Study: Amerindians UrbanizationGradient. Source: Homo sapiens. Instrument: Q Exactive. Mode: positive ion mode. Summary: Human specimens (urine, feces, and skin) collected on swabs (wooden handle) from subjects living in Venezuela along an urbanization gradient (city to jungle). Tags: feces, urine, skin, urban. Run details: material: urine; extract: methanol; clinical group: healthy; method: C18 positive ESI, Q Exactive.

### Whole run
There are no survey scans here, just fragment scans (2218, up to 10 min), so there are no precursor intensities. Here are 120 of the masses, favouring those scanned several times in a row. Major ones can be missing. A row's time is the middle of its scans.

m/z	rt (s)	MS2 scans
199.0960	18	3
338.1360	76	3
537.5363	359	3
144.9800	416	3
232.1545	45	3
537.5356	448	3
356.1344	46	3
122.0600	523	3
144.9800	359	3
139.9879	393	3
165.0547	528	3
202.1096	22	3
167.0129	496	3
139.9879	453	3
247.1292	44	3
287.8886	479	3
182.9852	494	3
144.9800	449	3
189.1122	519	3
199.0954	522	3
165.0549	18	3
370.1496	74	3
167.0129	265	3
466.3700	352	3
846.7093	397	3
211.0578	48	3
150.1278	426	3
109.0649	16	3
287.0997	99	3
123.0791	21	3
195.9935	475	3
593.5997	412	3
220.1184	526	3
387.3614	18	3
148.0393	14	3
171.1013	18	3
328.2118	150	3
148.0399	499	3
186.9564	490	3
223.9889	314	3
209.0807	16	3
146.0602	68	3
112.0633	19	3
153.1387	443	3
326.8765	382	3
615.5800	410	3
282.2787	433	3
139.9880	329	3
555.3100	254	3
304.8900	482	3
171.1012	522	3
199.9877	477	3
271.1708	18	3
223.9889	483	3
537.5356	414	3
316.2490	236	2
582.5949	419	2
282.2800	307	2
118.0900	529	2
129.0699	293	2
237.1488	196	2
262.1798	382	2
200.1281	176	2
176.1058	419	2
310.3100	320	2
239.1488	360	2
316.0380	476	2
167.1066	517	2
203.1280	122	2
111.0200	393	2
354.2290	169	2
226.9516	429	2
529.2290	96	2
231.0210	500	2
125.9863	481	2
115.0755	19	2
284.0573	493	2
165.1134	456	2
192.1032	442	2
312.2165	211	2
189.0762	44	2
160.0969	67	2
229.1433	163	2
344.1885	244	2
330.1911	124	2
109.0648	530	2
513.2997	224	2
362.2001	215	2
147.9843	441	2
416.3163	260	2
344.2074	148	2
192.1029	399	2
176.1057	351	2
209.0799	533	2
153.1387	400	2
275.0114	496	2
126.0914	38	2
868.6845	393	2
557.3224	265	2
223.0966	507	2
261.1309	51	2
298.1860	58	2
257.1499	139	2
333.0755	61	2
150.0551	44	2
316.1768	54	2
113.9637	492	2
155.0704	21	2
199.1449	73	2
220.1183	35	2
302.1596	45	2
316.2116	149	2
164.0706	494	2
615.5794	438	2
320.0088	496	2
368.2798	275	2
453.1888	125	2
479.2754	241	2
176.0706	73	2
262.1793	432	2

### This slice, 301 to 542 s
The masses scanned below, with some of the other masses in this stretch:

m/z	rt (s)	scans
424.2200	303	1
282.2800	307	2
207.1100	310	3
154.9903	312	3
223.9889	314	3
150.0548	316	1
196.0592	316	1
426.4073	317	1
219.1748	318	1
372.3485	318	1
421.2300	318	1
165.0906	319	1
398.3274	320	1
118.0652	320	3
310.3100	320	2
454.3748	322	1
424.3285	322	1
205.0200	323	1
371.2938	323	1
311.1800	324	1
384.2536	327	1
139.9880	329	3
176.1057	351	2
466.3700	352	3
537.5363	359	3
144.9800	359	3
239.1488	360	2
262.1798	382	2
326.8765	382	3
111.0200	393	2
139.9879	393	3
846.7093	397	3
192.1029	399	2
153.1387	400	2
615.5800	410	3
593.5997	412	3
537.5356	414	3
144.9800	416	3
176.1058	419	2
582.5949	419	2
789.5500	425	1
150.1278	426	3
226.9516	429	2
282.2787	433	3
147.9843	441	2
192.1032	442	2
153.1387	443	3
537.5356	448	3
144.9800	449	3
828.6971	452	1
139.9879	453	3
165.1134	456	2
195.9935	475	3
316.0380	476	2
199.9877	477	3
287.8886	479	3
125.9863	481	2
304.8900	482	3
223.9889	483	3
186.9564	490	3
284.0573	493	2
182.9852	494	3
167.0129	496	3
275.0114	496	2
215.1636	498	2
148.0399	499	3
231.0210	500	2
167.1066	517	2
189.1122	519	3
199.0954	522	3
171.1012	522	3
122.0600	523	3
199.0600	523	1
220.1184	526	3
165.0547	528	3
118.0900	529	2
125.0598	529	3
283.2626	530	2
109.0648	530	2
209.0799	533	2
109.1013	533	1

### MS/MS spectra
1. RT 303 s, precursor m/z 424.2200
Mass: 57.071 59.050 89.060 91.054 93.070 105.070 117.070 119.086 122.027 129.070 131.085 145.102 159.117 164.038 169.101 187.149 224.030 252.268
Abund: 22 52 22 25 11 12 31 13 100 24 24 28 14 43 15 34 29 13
By mass alone: 145.102 C11H13+, 129.070 C10H9+, 117.070 C9H9+, 91.054 C7H7+, 59.050 C3H7O+.

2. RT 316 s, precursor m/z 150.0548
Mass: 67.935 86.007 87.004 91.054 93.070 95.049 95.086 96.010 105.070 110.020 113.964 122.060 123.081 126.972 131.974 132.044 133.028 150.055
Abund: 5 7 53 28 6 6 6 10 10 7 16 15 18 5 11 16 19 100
The ion is C8H8NO2+.

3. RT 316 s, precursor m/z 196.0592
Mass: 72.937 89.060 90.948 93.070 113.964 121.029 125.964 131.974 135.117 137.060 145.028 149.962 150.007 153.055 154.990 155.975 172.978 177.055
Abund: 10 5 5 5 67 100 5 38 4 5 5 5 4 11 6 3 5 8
The ion is C9H10NO4+. Much of the strong signal is not assigned to this ion.

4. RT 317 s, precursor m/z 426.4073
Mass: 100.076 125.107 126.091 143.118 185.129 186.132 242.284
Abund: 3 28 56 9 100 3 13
Best ion formula, uncertain: C25H52N3O2+. This scan alone may not settle the call. (p = 0.58)

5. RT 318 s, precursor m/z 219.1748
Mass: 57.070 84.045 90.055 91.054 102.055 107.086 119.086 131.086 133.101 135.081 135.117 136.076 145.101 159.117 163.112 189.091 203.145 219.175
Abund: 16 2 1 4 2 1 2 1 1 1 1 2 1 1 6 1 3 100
C15H23O+; most likely C15H22O as [M+H]+. No structure assigned. (p = 0.86).
Candidates for C15H22O [M+H]+, with the chance of each: 0.20 3,5-Di-tert-butylbenzaldehyde, CC(C)(C)c1cc(C=O)cc(C(C)(C)C)c1 | 0.80 other

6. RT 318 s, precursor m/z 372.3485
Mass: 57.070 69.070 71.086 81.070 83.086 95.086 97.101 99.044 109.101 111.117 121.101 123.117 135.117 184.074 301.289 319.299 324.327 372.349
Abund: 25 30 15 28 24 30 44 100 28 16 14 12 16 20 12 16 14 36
Peaks explained: 109.101 C8H13+, 99.044 C5H7O2+, 97.101 C7H13+, 95.086 C7H11+, 81.070 C6H9+, 69.070 C5H9+. Best ion formula, uncertain: C22H46NO3+. (p = 0.73)

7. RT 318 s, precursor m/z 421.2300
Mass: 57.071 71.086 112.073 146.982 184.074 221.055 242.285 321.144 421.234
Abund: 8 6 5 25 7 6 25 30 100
[M+Na]+ of C18H39O7P; best candidate, uncertain: Tri(butoxyethyl)phosphate, CCCCOCCOP(=O)(OCCOCCCC)OCCOCCCC. This scan alone may not settle the call. (p = 0.70).
Candidates for C18H39O7P [M+Na]+, with the chance of each: 0.70 Tri(butoxyethyl)phosphate, CCCCOCCOP(=O)(OCCOCCCC)OCCOCCCC | 0.05 tris[2-(2-methylpropoxy)ethyl] phosphate, CC(C)COCCOP(=O)(OCCOCC(C)C)OCCOCC(C)C | 0.03 tris(6-hydroxyhexyl) phosphate, O=P(OCCCCCCO)(OCCCCCCO)OCCCCCCO | 0.22 other

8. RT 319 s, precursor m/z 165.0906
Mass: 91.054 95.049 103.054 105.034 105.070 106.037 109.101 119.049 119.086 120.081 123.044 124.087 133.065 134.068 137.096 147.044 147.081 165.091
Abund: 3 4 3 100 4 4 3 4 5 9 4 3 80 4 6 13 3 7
C10H13O2+; most likely C10H12O2 as [M+H]+. No structure assigned. (p = 0.82)

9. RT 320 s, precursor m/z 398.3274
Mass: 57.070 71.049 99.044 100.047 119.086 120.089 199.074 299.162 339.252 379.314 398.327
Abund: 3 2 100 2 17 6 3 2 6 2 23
Best ion formula, uncertain: C23H44NO4+. (p = 0.71)

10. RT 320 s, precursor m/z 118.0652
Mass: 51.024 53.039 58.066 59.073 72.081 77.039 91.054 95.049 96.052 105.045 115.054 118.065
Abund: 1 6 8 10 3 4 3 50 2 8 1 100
The ion is C8H8N+.

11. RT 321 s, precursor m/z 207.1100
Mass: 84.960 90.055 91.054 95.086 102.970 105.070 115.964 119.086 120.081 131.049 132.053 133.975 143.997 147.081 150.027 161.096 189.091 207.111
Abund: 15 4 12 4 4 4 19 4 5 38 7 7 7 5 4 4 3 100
Best ion formula, uncertain: C9H16N2NaO2+. Another ion of the same compound would help confirm this.

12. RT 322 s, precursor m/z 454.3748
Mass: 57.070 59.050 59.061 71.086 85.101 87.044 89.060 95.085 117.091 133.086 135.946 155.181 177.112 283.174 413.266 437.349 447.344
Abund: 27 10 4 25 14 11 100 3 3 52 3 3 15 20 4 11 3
Fragment formulas: 133.086 C6H13O3+, 89.060 C4H9O2+, 57.070 C4H9+. Tentatively CCCCCCCCCCCOCCOCCOCCOCCOCCOCCO or a related isomer (C23H48O7, [M+NH4]+). (p = 0.67) Likely class: Organooxygen compounds.

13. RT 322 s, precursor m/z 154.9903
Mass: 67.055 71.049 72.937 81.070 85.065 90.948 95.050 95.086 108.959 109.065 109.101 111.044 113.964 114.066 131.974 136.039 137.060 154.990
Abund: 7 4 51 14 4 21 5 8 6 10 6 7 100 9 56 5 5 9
Likely inorganic or metal-containing ion. (p = 0.80)

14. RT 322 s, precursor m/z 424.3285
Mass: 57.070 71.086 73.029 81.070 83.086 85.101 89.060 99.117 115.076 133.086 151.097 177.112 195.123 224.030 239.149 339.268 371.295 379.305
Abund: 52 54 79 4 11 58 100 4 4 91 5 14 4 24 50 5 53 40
Peaks explained: 133.086 C6H13O3+, 89.060 C4H9O2+, 85.101 C6H13+, 73.029 C3H5O2+. C21H46NO7+; most likely C21H42O7 as [M+NH4]+. No structure assigned. (p = 0.81). Likely class: Carboxylic acids and derivatives.
Candidates for C21H42O7 [M+NH4]+, with the chance of each: 0.17 CCCCCCCCCCOCCOCCOCCOCCOCCOC=O (in silico) | 0.83 other

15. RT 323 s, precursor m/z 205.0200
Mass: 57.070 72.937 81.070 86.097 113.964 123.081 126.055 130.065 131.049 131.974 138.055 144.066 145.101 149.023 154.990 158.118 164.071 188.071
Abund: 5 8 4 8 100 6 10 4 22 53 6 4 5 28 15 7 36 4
Likely inorganic or metal-containing ion. This scan alone may not settle the call. (p = 0.78)

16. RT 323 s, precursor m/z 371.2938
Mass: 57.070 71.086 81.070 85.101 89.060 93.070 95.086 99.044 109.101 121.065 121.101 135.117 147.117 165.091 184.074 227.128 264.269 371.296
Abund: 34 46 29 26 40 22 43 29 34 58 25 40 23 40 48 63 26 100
By mass alone: 135.117 C10H15+, 121.065 C8H9O+, 95.086 C7H11+, 89.060 C4H9O2+, 71.086 C5H11+.

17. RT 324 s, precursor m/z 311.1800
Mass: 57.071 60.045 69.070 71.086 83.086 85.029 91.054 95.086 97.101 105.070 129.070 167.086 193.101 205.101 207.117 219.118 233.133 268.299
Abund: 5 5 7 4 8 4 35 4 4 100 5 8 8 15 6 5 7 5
Formula candidates: C24H23+ 0.73; C16H27N2O2S+ 0.08. By mass alone: 105.070 C8H9+, 91.054 C7H7+, 83.086 C6H11+, 69.070 C5H9+, 57.071 C4H9+.

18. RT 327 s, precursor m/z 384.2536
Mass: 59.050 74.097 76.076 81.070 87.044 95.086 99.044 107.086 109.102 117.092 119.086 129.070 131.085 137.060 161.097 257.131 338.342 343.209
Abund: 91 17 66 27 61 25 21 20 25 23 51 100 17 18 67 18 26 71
The ion is C24H34NO3+. (p = 0.93)

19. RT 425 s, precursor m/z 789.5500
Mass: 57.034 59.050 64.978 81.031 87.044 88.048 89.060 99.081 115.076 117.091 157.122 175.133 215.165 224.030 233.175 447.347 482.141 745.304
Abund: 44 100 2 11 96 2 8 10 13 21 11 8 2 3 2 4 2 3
By mass alone: 117.091 C6H13O2+, 115.076 C6H11O2+, 87.044 C4H7O2+, 59.050 C3H7O+, 57.034 C3H5O+.

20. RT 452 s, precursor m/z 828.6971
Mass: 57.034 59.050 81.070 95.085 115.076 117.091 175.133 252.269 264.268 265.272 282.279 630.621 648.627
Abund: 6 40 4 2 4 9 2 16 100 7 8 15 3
Lipid HexCer 42:1;O3 (C48H93NO9, [M+H]+); chains and positions are not fixed. (p = 0.93)

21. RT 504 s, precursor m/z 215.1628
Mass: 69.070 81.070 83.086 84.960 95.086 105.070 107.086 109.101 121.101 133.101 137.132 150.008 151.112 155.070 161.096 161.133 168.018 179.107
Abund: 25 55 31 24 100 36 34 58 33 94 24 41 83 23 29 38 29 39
Fragments: 151.112 C10H15O+, 133.101 C10H13+, 95.086 C7H11+. C12H23O3+; most likely C12H22O3 as [M+H]+. No structure assigned. (p = 0.93)

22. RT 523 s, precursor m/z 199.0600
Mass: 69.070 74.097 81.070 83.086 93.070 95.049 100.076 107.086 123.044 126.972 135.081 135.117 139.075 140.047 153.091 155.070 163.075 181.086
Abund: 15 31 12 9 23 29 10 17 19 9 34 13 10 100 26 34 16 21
C9H11O5+; most likely C9H10O5 as [M+H]+. No structure assigned. (p = 0.99). Likely class: Benzene and substituted derivatives.
Candidates for C9H10O5 [M+H]+, with the chance of each: 0.18 Syringic acid, COc1cc(C(=O)O)cc(OC)c1O | 0.14 3-Hydroxy-4,5-dimethoxybenzoic acid, COc1cc(C(=O)O)cc(O)c1OC | 0.68 other

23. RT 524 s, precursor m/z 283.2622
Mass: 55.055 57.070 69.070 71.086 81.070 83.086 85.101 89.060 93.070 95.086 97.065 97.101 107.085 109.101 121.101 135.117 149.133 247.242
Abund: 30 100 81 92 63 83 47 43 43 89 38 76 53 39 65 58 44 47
Fragments: 97.101 C7H13+, 95.086 C7H11+, 83.086 C6H11+, 71.086 C5H11+, 69.070 C5H9+, 57.070 C4H9+. The ion is C18H35O2+. (p = 1.00) Likely class: Fatty Acyls.

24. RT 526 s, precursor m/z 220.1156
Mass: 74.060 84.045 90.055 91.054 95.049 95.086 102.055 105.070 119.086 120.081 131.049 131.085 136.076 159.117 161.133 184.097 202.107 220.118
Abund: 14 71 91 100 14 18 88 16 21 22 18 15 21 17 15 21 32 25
The ion is C9H18NO5+. (p = 0.92)

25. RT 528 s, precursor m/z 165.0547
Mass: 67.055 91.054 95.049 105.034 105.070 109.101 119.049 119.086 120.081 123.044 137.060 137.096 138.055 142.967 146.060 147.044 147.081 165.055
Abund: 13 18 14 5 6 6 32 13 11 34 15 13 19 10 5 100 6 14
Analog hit: 3,4-dihydroxyphenylglycol | OCC(O)c1ccc(O)c(O)c1 | [M+H-H2O]+ | delta +12.0000 | +C. That gives C9H9O3+. Treat the relationship as a lead only.

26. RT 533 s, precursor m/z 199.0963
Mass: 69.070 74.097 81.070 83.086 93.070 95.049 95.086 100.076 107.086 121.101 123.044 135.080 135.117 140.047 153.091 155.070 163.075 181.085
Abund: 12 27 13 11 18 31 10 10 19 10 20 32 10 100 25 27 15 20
Peaks explained: 181.085 C10H13O3+, 155.070 C8H11O3+, 153.091 C9H13O2+, 135.080 C9H11O+, 123.044 C7H7O2+, 95.049 C6H7O+. C10H15O4+; most likely C10H14O4 as [M+H]+. No structure assigned. (p = 0.80)

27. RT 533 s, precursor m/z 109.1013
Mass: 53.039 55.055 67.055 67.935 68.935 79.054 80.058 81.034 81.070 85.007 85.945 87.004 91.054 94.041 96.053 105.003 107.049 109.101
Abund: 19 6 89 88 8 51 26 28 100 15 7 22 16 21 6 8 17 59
The ion is C8H13+. May be an in-source fragment. (p = 0.98)

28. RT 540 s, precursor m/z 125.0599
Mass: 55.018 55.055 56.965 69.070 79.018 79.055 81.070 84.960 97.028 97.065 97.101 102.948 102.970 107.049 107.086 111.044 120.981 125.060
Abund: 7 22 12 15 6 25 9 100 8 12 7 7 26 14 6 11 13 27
C7H9O2+; most likely C7H8O2 as [M+H]+. No structure assigned. Much of the strong signal is not assigned to this ion.

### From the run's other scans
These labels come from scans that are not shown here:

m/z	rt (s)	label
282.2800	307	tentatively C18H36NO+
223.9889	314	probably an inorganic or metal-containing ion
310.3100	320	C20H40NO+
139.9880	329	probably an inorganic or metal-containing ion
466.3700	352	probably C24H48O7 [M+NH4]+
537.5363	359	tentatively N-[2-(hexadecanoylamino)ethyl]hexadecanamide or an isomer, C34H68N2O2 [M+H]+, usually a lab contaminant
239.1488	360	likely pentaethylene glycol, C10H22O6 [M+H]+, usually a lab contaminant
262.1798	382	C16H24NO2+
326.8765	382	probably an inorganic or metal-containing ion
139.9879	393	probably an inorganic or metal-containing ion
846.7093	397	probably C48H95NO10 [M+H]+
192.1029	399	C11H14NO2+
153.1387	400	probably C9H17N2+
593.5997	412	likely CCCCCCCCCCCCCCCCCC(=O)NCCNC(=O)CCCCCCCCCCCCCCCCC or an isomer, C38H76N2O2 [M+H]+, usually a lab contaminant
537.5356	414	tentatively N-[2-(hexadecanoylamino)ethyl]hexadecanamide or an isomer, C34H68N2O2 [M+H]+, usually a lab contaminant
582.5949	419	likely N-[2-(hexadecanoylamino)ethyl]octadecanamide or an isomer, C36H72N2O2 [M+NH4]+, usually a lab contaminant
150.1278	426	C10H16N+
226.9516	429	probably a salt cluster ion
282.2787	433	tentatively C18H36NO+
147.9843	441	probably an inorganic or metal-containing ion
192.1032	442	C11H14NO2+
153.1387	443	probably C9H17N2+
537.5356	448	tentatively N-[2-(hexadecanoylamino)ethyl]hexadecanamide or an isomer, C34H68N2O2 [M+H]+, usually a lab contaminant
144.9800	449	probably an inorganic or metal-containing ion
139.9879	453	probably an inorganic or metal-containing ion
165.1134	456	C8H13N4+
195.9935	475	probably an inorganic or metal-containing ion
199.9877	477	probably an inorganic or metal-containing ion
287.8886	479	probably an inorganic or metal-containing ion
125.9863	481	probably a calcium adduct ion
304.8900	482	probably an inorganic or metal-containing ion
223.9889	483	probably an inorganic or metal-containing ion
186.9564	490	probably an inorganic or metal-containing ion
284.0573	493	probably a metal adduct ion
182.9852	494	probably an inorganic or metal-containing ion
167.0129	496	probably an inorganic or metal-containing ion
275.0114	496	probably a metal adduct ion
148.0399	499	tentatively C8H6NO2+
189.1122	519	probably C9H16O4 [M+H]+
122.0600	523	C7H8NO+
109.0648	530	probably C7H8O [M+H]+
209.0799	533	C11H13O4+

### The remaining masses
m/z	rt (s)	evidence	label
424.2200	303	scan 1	no label
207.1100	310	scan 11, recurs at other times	tentatively C9H16N2NaO2+ (perhaps background, or a peak's tail)
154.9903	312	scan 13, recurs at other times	probably an inorganic or metal-containing ion (perhaps background, or a peak's tail)
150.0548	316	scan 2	probably C8H8NO2+
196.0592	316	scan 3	probably C9H10NO4+ (the spectrum may be mixed)
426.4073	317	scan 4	tentatively C25H52N3O2+
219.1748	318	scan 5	probably C15H22O [M+H]+
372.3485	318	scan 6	tentatively C22H46NO3+
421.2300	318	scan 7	tentatively Tri(butoxyethyl)phosphate, C18H39O7P [M+Na]+, usually a lab contaminant
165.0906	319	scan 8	probably C10H12O2 [M+H]+
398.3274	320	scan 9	tentatively C23H44NO4+
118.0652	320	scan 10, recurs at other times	probably C8H8N+ (perhaps background, or a peak's tail)
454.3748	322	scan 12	tentatively CCCCCCCCCCCOCCOCCOCCOCCOCCOCCO or an isomer, C23H48O7 [M+NH4]+, usually a lab contaminant
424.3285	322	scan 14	probably C21H42O7 [M+NH4]+
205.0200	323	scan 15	probably an inorganic or metal-containing ion
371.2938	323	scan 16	no label
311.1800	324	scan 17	no label
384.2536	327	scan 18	C24H34NO3+
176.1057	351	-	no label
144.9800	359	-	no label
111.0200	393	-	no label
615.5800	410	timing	probably [M+Na]+ of the molecule that gives 593.5997 (C38H76N2O2), usually a lab contaminant
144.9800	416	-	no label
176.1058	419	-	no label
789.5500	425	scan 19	no label
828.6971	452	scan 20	HexCer 42:1;O3, C48H93NO9 [M+H]+
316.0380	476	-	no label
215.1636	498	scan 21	probably C12H22O3 [M+H]+
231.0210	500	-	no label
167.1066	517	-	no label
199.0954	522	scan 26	probably C10H14O4 [M+H]+
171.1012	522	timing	probably [M+H-H2O]+ of the molecule that gives 189.1122 (C9H16O4)
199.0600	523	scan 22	probably C9H10O5 [M+H]+
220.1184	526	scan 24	C9H18NO5+
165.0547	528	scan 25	C9H9O3+
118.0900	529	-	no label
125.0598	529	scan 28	probably C7H8O2 [M+H]+ (the spectrum may be mixed)
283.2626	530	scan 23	C18H35O2+
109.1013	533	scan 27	C8H13+

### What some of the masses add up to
- At 412 s, 2 masses probably come from one molecule, likely CCCCCCCCCCCCCCCCCC(=O)NCCNC(=O)CCCCCCCCCCCCCCCCC or an isomer (C38H76N2O2), usually a lab contaminant: 593.5997 [M+H]+ and 615.5800 [M+Na]+.
- At 519 s, 2 masses probably come from one molecule, C9H16O4: 189.1122 [M+H]+ and 171.1012 [M+H-H2O]+.